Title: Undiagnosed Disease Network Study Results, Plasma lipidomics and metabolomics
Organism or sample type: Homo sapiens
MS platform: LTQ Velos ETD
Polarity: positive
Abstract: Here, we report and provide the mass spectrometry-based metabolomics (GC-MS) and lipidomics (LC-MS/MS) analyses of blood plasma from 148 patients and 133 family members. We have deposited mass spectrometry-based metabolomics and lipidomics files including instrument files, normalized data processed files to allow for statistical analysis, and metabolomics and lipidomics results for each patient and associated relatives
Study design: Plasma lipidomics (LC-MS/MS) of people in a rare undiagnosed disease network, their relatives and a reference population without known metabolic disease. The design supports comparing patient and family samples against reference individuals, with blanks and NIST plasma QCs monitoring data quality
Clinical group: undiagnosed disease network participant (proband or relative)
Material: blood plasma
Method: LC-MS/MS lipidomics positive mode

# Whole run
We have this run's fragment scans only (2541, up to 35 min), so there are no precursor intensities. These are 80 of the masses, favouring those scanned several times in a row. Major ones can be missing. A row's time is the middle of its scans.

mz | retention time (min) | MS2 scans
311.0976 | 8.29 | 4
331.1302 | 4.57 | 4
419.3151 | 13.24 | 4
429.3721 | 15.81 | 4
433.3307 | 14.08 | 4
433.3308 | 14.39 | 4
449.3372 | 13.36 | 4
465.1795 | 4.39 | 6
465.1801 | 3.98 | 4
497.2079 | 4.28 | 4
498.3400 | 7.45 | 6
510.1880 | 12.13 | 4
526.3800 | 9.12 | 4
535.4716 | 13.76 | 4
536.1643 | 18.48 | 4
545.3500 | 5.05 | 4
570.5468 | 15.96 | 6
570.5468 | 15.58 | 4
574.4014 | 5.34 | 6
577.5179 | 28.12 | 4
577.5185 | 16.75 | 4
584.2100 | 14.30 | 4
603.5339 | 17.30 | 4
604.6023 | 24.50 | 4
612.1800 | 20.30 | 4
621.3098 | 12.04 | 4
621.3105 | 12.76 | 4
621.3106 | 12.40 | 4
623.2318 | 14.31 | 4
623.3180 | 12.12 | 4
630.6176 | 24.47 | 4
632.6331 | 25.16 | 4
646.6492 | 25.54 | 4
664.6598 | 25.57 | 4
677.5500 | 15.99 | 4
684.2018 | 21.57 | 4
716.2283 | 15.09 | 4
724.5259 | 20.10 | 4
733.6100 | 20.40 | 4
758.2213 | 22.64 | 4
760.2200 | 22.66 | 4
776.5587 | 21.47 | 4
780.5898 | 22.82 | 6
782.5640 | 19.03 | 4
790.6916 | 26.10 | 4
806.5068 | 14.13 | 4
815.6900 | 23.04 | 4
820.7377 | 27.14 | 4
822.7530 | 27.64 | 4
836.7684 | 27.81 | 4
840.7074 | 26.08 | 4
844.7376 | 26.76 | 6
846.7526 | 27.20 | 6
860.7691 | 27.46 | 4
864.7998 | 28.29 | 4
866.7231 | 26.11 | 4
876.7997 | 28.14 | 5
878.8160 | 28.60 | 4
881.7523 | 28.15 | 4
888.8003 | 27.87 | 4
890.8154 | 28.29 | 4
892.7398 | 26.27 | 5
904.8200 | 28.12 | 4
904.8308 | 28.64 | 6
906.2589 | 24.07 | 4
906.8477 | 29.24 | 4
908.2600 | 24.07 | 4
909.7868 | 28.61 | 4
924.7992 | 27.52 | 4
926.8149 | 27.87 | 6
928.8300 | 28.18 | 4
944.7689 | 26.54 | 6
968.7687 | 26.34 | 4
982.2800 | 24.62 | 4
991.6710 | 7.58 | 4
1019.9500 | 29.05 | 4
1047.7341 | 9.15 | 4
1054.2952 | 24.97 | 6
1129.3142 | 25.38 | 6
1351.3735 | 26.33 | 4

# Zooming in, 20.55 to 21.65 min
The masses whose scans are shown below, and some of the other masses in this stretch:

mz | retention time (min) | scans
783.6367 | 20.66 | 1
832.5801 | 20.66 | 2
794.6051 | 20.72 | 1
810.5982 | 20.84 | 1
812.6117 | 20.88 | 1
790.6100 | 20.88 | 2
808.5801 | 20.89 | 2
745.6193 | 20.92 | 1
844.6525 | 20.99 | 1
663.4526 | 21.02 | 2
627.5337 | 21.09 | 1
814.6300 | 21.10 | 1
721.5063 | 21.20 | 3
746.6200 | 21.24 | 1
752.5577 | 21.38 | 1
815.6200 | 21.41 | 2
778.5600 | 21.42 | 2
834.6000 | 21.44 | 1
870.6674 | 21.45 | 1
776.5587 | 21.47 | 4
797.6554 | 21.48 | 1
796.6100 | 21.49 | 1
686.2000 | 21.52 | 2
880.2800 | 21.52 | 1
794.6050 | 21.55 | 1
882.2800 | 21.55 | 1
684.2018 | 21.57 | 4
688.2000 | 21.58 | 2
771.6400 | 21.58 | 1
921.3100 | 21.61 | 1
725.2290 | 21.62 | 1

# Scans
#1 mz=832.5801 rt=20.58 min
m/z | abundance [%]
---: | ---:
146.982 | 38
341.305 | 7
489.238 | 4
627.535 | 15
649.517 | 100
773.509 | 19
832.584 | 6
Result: Tentatively the lipid PC 38:4 (C46H84NO8P, [M+Na]+). Confidence 0.50.
Annotated peaks: 146.982 C2H5NaO4P+; 341.305 C21H41O3+; 489.238 C25H39NaO6P+; 773.509 C43H75NaO8P+ (loss of C3H9N); 832.584 C46H84NNaO8P+ precursor

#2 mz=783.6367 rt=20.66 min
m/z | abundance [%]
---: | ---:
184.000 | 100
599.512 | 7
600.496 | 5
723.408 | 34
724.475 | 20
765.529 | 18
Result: Likely formula C45H87N2O6P ([M+H]+, ion C45H88N2O6P+). Confidence 0.88. Class: Sphingolipids. A better scan would help confirm this.
Annotated peaks: 184.000 C3H7NO6P+

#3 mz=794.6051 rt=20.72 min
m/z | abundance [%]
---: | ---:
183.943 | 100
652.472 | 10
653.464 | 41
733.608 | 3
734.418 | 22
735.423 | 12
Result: Best ion formula, uncertain: C46H85NO7P+. A better scan would help confirm this. Much of the strong signal is not assigned to this ion.

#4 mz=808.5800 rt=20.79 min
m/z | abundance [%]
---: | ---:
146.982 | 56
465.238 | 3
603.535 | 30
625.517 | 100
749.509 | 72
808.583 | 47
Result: Best ion formula, uncertain: C44H84NNaO8P+. Confidence 0.64.
Annotated peaks: 146.982 C2H5NaO4P+; 603.535 C39H71O4+; 749.509 C41H75NaO8P+ (loss of C3H9N); 808.583 C44H84NNaO8P+ precursor

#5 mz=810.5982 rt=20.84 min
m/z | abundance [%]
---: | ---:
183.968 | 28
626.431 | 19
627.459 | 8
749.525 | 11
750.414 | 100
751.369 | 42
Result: Best ion formula, uncertain: C46H85NO8P+. A better scan would help confirm this. Much of the strong signal is not assigned to this ion.

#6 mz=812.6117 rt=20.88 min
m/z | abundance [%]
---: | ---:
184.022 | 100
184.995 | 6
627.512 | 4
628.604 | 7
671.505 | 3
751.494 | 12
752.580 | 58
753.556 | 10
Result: Best ion formula, uncertain: C46H87NO8P+. A better scan would help confirm this.

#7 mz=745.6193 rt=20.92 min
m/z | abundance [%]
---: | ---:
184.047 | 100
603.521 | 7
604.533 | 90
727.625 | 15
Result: Best ion formula, uncertain: C42H86N2O6P+.

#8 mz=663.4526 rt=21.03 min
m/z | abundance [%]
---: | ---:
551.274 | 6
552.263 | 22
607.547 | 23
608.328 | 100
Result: Ion formula C42H64O4P+; adduct and structure open. A better scan would help confirm this. Much of the strong signal is not assigned to this ion.

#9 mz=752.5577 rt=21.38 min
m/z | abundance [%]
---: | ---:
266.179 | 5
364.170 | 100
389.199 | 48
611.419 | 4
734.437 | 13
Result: Best ion formula, uncertain: C43H79NO7P+. A better scan would help confirm this.

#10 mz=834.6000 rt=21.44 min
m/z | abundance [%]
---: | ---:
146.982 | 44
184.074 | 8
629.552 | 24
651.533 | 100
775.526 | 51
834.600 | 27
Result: Best ion formula, uncertain: C46H86NNaO8P+. Confidence 0.59. Class: Glycerophospholipids.
Annotated peaks: 146.982 C2H5NaO4P+; 629.552 C41H73O4+; 775.526 C43H77NaO8P+ (loss of C3H9N); 834.600 C46H86NNaO8P+ precursor

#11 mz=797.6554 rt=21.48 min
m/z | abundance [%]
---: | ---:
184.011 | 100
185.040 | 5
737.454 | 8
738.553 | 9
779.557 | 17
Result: Best ion formula, uncertain: C46H90N2O6P+. A better scan would help confirm this.

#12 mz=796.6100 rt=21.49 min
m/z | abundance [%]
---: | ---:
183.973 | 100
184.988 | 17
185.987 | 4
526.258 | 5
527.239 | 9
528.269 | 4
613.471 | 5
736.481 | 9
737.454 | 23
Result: Best ion formula, uncertain: C46H85NO7P+. The selected precursor is its M+2 isotope peak.

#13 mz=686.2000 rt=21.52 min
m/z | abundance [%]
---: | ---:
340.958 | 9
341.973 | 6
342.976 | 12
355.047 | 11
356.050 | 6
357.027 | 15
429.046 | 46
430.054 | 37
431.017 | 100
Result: Reads as siloxane background ion. A better scan would help confirm this. Confidence 0.93.

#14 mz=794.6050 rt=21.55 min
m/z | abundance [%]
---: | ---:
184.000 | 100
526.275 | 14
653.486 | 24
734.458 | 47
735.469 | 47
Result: Tentatively the lipid PC O-38:5 (C46H84NO7P, [M+H]+).

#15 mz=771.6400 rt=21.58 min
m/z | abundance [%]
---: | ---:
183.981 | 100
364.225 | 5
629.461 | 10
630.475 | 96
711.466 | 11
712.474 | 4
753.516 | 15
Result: Best ion formula, uncertain: C44H88N2O6P+. A better scan would help confirm this.

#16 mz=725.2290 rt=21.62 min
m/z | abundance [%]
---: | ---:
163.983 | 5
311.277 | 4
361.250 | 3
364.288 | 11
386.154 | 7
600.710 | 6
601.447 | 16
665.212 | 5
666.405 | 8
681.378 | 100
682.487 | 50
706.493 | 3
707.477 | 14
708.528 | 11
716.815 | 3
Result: Best ion formula, uncertain: C33H41O18+. A better scan would help confirm this. Much of the strong signal is not assigned to this ion.

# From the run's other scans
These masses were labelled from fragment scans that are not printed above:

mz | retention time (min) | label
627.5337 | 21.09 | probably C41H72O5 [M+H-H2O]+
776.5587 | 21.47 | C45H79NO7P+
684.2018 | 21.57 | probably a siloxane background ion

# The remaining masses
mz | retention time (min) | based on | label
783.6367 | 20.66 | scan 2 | probably C45H87N2O6P [M+H]+
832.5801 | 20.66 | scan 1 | tentatively PC 38:4, C46H84NO8P [M+Na]+
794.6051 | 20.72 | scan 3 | tentatively C46H85NO7P+ (the spectrum may be mixed)
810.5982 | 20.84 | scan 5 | tentatively C46H85NO8P+ (the spectrum may be mixed)
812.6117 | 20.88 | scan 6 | tentatively C46H87NO8P+
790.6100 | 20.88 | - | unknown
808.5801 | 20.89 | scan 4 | tentatively C44H84NNaO8P+
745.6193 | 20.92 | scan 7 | tentatively C42H86N2O6P+
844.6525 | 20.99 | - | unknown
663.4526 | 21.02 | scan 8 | probably C42H64O4P+ (the spectrum may be mixed)
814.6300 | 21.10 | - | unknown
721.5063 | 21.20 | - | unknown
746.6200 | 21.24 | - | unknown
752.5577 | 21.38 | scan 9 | tentatively C43H79NO7P+
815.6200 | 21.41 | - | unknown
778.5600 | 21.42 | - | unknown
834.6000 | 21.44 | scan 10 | tentatively C46H86NNaO8P+
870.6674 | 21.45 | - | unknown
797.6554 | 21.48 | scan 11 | tentatively C46H90N2O6P+
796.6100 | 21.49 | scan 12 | perhaps an isotope peak of C46H85NO7P+
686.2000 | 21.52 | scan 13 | probably a siloxane background ion
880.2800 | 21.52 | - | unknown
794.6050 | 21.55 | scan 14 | tentatively PC O-38:5, C46H84NO7P [M+H]+
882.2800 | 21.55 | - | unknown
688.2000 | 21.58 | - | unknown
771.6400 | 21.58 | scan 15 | tentatively C44H88N2O6P+
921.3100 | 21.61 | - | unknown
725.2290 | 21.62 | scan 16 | tentatively C33H41O18+ (the spectrum may be mixed)